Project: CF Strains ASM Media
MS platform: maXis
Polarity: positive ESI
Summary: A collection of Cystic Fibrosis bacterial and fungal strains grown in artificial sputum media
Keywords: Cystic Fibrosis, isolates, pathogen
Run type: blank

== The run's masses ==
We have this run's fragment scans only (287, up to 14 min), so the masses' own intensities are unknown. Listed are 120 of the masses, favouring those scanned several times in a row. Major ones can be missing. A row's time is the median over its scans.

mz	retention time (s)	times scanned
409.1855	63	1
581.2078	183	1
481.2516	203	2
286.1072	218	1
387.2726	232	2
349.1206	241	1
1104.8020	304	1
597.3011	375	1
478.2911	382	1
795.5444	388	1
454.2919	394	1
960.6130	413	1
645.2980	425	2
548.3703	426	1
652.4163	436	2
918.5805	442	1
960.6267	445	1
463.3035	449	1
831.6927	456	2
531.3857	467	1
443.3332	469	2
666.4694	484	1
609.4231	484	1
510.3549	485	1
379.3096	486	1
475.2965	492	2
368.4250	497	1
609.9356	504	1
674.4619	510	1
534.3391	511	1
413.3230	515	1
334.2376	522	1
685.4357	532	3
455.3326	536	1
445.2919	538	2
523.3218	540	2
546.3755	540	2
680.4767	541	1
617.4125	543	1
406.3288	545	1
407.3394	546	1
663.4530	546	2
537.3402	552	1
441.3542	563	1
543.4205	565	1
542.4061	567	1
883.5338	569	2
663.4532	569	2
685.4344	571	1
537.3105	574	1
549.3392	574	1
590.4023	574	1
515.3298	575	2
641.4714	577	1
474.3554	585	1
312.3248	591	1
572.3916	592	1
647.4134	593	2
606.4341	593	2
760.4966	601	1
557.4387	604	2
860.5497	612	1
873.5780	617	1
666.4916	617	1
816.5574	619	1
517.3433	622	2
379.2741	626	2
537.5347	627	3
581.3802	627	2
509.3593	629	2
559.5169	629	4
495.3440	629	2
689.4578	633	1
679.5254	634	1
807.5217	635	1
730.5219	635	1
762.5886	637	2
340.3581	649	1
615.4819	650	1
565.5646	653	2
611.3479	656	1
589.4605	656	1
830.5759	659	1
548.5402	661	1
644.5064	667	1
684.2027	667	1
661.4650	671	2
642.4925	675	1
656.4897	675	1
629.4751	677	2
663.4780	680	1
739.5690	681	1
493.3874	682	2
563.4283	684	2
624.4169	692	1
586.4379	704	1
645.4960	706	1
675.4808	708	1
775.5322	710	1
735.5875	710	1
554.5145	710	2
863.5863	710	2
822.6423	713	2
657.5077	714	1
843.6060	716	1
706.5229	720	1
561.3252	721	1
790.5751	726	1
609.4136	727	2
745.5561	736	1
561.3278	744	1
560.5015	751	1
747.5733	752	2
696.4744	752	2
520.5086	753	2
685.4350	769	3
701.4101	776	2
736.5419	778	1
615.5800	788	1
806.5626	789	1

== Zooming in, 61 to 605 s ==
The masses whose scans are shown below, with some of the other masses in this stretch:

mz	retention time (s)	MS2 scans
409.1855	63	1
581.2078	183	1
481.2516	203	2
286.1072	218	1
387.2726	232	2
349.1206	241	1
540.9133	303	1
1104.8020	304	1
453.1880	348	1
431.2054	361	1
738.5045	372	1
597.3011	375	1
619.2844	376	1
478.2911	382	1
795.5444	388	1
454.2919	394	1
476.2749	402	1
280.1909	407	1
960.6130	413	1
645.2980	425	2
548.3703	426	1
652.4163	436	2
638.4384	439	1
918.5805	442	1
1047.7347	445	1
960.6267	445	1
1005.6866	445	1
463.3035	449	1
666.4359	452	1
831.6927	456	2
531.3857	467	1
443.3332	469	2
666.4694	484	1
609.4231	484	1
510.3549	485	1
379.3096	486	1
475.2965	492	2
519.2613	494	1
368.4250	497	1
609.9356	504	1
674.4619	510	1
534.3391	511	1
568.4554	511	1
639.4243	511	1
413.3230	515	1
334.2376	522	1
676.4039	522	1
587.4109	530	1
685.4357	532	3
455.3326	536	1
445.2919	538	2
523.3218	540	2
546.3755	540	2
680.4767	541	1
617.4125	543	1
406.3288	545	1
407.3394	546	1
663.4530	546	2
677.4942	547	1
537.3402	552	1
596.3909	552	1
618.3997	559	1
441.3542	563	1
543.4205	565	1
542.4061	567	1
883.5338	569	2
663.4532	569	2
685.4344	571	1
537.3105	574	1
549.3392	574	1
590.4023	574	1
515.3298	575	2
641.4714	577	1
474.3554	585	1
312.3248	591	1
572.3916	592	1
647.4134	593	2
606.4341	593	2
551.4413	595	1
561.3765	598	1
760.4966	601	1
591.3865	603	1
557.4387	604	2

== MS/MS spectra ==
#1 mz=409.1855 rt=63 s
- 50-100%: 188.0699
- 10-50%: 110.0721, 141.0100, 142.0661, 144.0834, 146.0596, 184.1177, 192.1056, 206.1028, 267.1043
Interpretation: C22H25N4O4+; most likely C22H24N4O4 as [M+H]+. No structure assigned. A better scan would help confirm this.

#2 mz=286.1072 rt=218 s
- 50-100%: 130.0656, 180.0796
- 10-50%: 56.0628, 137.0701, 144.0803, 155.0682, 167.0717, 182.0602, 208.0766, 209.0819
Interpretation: C16H16NO4+; most likely C16H15NO4 as [M+H]+. No structure assigned.

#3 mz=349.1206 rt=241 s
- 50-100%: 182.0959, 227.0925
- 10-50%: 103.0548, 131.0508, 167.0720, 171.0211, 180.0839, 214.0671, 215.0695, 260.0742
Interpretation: Low-mass fragments fit 103.0548 C8H7+.

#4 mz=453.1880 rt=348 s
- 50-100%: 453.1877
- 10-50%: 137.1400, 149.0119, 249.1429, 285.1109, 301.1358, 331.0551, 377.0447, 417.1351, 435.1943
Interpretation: Best ion formula, uncertain: C24H30NaO7+. A better scan would help confirm this. Some main peaks are unassigned, so the spectrum may be mixed.

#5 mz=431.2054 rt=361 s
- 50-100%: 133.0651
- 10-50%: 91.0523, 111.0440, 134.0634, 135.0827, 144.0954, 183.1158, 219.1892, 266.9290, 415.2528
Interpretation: Best ion formula, uncertain: C24H31O7+. A better scan would help confirm this. Some main peaks are unassigned, so the spectrum may be mixed.

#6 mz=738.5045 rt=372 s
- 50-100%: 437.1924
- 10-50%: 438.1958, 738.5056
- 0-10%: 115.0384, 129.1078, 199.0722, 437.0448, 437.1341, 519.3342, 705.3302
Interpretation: Best ion formula, uncertain: C41H73NO8P+. A better scan would help confirm this.

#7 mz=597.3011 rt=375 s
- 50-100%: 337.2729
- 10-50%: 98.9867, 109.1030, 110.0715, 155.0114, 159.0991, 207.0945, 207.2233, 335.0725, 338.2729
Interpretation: Assigned product ions: 337.2729 C21H37O3+, 335.0725 C9H20O11P+, 155.0114 C3H8O5P+. Tentatively the lipid LPI 18:2 (C27H49O12P, [M+H]+).

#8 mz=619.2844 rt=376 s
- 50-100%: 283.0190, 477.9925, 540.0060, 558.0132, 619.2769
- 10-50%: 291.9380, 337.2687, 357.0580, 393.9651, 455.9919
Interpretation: Appears at about the same time as scan 7, and together they fit one molecule, C27H49O12P, as [M+H]+ there and [M+Na]+ here. From this scan alone: No confident match or formula.

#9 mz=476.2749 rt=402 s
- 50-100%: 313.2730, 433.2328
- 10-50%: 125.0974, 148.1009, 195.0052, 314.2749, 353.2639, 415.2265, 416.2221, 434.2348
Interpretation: Assigned product ions: 433.2328 C19H39NaO7P+, 353.2639 C19H38NaO4+, 313.2730 C19H37O3+, 125.0974 C8H13O+. Probably LPE 16:0, C21H44NO7P, as [M+Na]+.

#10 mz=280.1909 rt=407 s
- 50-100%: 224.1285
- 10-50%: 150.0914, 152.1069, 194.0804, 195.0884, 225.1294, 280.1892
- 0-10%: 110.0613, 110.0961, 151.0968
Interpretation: Peaks explained: 224.1285 C12H18NO3+, 194.0804 C10H12NO3+, 152.1069 C9H14NO+, 150.0914 C9H12NO+, 110.0961 C7H12N+, 110.0613 C6H8NO+. C16H26NO3+; most likely C16H25NO3 as [M+H]+. No structure assigned.

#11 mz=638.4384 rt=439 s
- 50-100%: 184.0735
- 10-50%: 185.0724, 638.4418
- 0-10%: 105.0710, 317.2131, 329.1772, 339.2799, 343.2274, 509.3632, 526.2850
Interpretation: Peaks explained: 317.2131 C20H29O3+, 184.0735 C5H15NO4P+, 105.0710 C8H9+. Tentatively the lipid PS O-26:0 (C32H64NO9P, [M+H]+).

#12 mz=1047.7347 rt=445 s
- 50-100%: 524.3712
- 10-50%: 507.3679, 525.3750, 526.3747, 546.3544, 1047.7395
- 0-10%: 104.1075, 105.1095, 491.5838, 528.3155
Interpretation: Best ion formula, uncertain: C52H109N2O14P2+. This ion alone may not settle the call. Some main peaks are unassigned, so the spectrum may be mixed.

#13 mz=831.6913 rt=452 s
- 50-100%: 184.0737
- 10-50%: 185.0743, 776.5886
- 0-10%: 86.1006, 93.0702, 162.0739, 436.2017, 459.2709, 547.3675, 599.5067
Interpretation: Best ion formula, uncertain: C47H96N2O7P+. A better scan would help confirm this.

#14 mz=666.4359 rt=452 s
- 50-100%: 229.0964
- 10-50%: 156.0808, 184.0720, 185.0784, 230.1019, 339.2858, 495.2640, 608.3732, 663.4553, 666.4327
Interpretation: C33H65NO10P+; most likely C33H64NO10P as [M+H]+. No structure assigned. A better scan would help confirm this.

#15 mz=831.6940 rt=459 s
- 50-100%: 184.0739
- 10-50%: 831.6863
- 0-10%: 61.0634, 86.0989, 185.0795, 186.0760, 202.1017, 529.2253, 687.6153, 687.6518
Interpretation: Best ion formula, uncertain: C47H96N2O7P+.

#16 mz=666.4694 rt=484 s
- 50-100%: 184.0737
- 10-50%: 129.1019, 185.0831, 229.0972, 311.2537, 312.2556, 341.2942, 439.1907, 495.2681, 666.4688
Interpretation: Best ion formula, uncertain: C34H69NO9P+.

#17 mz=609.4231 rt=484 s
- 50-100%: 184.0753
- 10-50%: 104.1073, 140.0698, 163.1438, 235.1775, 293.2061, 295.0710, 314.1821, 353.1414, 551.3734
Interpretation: Assigned ions: 551.3734 C28H56O8P+, 293.2061 C13H29N2O5+, 184.0753 C12H10NO+, 163.1438 C7H19N2O2+, 140.0698 C7H10NO2+, 104.1073 C5H14NO+. Tentatively the lipid PC 22:1 (C30H58NO8P, [M+NH4]+).

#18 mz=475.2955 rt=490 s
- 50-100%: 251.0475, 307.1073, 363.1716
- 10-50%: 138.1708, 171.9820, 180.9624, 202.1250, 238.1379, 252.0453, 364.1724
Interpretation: Best ion formula, uncertain: C28H44O4P+. A better scan would help confirm this.
Ranked candidates for C28H43O4P [M+H]+: CC(C)(C)CC(C)(C)c1ccc(OP(=O)(O)Oc2ccc(C(C)(C)CC(C)(C)C)cc2)cc1: 0.15; bis(4-tert-butylphenyl) 2-ethylhexyl phosphate, CCCCC(CC)COP(=O)(Oc1ccc(C(C)(C)C)cc1)Oc1ccc(C(C)(C)C)cc1: 0.12; none of these: 0.73

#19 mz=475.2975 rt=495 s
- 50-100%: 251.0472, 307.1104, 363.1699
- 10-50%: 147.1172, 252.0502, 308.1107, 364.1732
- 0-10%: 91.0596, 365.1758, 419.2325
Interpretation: Assigned ions: 419.2325 C24H36O4P+, 363.1699 C20H28O4P+, 307.1104 C16H20O4P+, 147.1172 C11H15+. [M+H]+ of C28H43O4P; best candidate, uncertain: bis(2,4-ditert-butylphenyl) hydrogen phosphate, CC(C)(C)c1ccc(OP(=O)(O)Oc2ccc(C(C)(C)C)cc2C(C)(C)C)c(C(C)(C)C)c1.
Ranked candidates for C28H43O4P [M+H]+: bis(2,4-ditert-butylphenyl) hydrogen phosphate, CC(C)(C)c1ccc(OP(=O)(O)Oc2ccc(C(C)(C)C)cc2C(C)(C)C)c(C(C)(C)C)c1: 0.68; none of these: 0.32

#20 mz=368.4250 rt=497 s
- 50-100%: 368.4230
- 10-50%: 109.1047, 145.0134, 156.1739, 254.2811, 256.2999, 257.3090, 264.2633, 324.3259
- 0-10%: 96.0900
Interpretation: Peaks explained: 256.2999 C17H38N+, 156.1739 C10H22N+. C25H54N+; most likely C25H54N as [M]+. No structure assigned.

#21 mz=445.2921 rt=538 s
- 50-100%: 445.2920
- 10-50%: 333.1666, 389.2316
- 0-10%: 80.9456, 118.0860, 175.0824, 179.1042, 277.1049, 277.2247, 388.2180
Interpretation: Best ion formula, uncertain: C25H42NaO5+. This ion alone may not settle the call.

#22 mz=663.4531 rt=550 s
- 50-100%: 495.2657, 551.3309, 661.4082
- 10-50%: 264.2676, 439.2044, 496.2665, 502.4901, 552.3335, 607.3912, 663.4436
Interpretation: Fragment formulas: 551.3309 C34H48O4P+, 495.2657 C30H40O4P+, 439.2044 C26H32O4P+. [M+H]+ of C42H63O4P; a weak lead is Tris(2,4-di-tert-butylphenyl)phosphate, CC(C)(C)c1ccc(OP(=O)(Oc2ccc(C(C)(C)C)cc2C(C)(C)C)Oc2ccc(C(C)(C)C)cc2C(C)(C)C)c(C(C)(C)C)c1 or something close to it.

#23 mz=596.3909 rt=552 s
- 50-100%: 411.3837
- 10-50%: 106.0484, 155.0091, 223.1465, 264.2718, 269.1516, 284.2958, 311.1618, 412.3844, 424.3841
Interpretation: Assigned product ions: 411.3837 C26H51O3+, 284.2958 C18H38NO+, 155.0091 C3H8O5P+. Tentatively the lipid PS O-23:0 (C29H58NO9P, [M+H]+).

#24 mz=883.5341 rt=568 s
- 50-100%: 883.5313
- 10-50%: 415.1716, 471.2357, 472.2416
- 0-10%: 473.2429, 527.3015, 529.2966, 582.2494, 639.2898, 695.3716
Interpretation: Unknown.

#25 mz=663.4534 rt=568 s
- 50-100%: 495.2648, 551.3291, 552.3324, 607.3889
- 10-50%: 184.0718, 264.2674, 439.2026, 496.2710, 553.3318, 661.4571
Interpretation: Assigned product ions: 607.3889 C38H56O4P+, 551.3291 C34H48O4P+, 495.2648 C30H40O4P+. C42H64O4P+; most likely C42H63O4P as [M+H]+. No structure assigned.

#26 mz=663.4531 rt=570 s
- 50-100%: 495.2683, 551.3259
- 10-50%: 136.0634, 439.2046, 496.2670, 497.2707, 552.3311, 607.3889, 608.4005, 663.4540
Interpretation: Peaks explained: 551.3259 C34H48O4P+, 495.2683 C30H40O4P+. [M+H]+ of C42H63O4P; a weak lead is Tris(2,4-di-tert-butylphenyl)phosphate, CC(C)(C)c1ccc(OP(=O)(Oc2ccc(C(C)(C)C)cc2C(C)(C)C)Oc2ccc(C(C)(C)C)cc2C(C)(C)C)c(C(C)(C)C)c1 or something close to it.

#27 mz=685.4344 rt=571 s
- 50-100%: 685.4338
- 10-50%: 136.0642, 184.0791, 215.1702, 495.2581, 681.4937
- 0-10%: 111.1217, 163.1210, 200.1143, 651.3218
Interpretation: Appears at about the same time as scan 26, and together they fit one molecule, C42H63O4P, as [M+H]+ there and [M+Na]+ here. The ion is then C42H63NaO4P+.

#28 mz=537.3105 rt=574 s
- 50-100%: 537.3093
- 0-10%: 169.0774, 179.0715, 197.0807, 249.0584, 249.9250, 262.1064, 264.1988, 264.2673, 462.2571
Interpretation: Best ion formula, uncertain: C31H47NaO4P+. This ion alone may not settle the call.

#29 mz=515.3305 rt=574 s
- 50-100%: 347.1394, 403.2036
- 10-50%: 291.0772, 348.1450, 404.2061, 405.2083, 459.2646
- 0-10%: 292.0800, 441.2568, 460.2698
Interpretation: Fragment formulas: 403.2036 C23H32O4P+, 347.1394 C19H24O4P+, 291.0772 C15H16O4P+. C31H48O4P+; most likely C31H47O4P as [M+H]+. No structure assigned.
Ranked candidates for C31H47O4P [M+H]+: CC(=O)CP(=O)(Oc1ccc(C(C)(C)C)cc1C(C)(C)C)Oc1ccc(C(C)(C)C)cc1C(C)(C)C (in silico): 0.06; CC(C)(C)c1cc2c(c(C(C)(C)C)c1)OP(=O)(O)Oc1c(cc(C(C)(C)C)cc1C(C)(C)C)CCC2: 0.06; none of these: 0.88

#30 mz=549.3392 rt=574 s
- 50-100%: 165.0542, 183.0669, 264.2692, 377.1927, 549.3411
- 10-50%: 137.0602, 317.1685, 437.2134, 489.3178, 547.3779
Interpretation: Losses from the precursor: C2H4O2 to 489.3178.

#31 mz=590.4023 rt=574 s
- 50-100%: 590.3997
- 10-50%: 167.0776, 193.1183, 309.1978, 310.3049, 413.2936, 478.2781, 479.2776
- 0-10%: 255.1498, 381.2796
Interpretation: Candidate ion formulas, none certain: C30H60N3O4S2+, score 0.09.

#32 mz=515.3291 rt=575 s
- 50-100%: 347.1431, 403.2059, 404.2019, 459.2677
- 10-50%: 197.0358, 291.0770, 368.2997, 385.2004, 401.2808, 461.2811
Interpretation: Fragments: 403.2059 C23H32O4P+, 347.1431 C19H24O4P+. Best ion formula, uncertain: C31H48O4P+.

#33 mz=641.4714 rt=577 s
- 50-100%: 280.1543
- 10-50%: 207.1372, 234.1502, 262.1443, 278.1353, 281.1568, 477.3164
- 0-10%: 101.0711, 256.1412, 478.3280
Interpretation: Low-mass fragments fit 101.0711 C4H9N2O+.

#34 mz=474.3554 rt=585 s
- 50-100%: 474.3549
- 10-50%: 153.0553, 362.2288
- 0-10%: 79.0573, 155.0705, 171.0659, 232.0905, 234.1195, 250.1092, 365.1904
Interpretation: Best ion formula, uncertain: C29H48NO4+. A better scan would help confirm this.

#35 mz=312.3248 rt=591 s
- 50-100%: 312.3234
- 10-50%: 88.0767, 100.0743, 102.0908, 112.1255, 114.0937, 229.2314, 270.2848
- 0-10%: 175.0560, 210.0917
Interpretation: Best ion formula, uncertain: C20H42NO+. A better scan would help confirm this.

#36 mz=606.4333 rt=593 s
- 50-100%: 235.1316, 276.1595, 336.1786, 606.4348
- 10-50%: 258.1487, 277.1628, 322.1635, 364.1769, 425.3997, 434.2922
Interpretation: Not annotated.

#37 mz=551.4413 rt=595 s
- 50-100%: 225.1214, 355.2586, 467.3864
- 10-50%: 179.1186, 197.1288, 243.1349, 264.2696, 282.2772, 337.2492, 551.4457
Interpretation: Best ion formula, uncertain: C32H59N2O5+. A better scan would help confirm this.

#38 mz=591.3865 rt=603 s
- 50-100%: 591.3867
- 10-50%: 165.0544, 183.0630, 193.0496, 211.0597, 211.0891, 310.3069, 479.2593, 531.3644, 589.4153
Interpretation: Best ion formula, uncertain: C32H56NaO8+. This spectrum alone may not be enough to confirm it.

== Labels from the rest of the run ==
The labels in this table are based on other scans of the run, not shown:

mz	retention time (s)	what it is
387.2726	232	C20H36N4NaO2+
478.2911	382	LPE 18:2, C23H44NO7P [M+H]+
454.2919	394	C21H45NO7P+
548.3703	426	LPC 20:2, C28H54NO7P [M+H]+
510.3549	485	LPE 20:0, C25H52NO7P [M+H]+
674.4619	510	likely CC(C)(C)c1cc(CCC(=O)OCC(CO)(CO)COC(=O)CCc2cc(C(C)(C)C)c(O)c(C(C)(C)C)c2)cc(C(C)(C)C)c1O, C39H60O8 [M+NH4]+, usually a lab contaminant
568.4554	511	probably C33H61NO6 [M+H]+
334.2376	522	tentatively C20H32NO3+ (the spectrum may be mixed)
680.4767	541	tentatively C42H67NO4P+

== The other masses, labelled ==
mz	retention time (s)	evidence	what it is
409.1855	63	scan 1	probably C22H24N4O4 [M+H]+
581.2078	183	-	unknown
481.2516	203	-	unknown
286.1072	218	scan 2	probably C16H15NO4 [M+H]+
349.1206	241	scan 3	unknown
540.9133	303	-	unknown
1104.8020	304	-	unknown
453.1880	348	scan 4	tentatively C24H30NaO7+ (the spectrum may be mixed)
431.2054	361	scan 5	tentatively C24H31O7+ (the spectrum may be mixed)
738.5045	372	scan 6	tentatively C41H73NO8P+
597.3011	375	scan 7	tentatively LPI 18:2, C27H49O12P [M+H]+
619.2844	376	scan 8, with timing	probably [M+Na]+ of the molecule that gives 597.3011 (tentatively LPI 18:2)
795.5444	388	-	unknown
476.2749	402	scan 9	likely LPE 16:0, C21H44NO7P [M+Na]+
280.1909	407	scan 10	probably C16H25NO3 [M+H]+
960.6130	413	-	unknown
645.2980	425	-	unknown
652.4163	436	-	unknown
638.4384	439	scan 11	tentatively PS O-26:0, C32H64NO9P [M+H]+
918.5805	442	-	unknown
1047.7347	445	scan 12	tentatively C52H109N2O14P2+ (the spectrum may be mixed)
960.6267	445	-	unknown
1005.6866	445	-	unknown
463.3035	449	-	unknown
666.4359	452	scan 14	probably C33H64NO10P [M+H]+
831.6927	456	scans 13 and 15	tentatively C47H96N2O7P+
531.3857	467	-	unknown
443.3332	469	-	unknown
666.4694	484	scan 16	tentatively C34H69NO9P+
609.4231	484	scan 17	tentatively PC 22:1, C30H58NO8P [M+NH4]+
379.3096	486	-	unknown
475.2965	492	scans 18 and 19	tentatively bis(2,4-ditert-butylphenyl) hydrogen phosphate, C28H43O4P [M+H]+, usually a lab contaminant
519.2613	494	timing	probably [M+2Na-H]+ of the molecule that gives 475.2965 (C28H43O4P), usually a lab contaminant
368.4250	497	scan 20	probably C25H54N [M]+
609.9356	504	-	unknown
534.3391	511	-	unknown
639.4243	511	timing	probably [M+H-H2O]+ of the molecule that gives 674.4619 (C39H60O8), usually a lab contaminant
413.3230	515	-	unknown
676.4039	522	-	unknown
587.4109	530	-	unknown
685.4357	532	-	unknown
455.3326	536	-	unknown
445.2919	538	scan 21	tentatively C25H42NaO5+
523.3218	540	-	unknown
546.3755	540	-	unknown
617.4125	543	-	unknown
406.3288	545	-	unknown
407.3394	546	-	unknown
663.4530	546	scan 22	tentatively Tris(2,4-di-tert-butylphenyl)phosphate or an isomer, C42H63O4P [M+H]+, usually a lab contaminant
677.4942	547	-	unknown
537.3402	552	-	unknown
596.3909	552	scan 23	tentatively PS O-23:0, C29H58NO9P [M+H]+
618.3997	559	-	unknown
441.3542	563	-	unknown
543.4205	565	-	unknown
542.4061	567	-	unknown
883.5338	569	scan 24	unknown
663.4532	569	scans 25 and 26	tentatively Tris(2,4-di-tert-butylphenyl)phosphate or an isomer, C42H63O4P [M+H]+, usually a lab contaminant
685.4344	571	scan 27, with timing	probably [M+Na]+ of the molecule that gives 663.4532 (tentatively Tris(2,4-di-tert-butylphenyl)phosphate or an isomer), usually a lab contaminant
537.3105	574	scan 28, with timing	probably [M+Na]+ of the molecule that gives 515.3298 (C31H47O4P)
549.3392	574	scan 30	unknown
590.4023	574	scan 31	unknown
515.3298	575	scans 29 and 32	probably C31H47O4P [M+H]+
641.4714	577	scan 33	unknown
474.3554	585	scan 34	tentatively C29H48NO4+
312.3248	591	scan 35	tentatively C20H42NO+
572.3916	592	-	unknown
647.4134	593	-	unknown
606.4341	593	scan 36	unknown
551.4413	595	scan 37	tentatively C32H59N2O5+
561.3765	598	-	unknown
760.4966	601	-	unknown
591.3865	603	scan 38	tentatively C32H56NaO8+
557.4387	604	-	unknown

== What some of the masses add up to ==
- At 375 s, 2 masses probably come from one molecule, tentatively LPI 18:2 (C27H49O12P): 597.3011 [M+H]+ and 619.2844 [M+Na]+.
- At 492 s, 2 masses probably come from one molecule, tentatively bis(2,4-ditert-butylphenyl) hydrogen phosphate (C28H43O4P), usually a lab contaminant: 475.2965 [M+H]+ and 519.2613 [M+2Na-H]+.
- At 510 s, 2 masses probably come from one molecule, likely CC(C)(C)c1cc(CCC(=O)OCC(CO)(CO)COC(=O)CCc2cc(C(C)(C)C)c(O)c(C(C)(C)C)c2)cc(C(C)(C)C)c1O (C39H60O8), usually a lab contaminant: 674.4619 [M+NH4]+ and 639.4243 [M+H-H2O]+.
- At 569 s, 2 masses probably come from one molecule, tentatively Tris(2,4-di-tert-butylphenyl)phosphate or an isomer (C42H63O4P), usually a lab contaminant: 663.4532 [M+H]+ and 685.4344 [M+Na]+.
- At 575 s, 2 masses probably come from one molecule, C31H47O4P: 515.3298 [M+H]+ and 537.3105 [M+Na]+.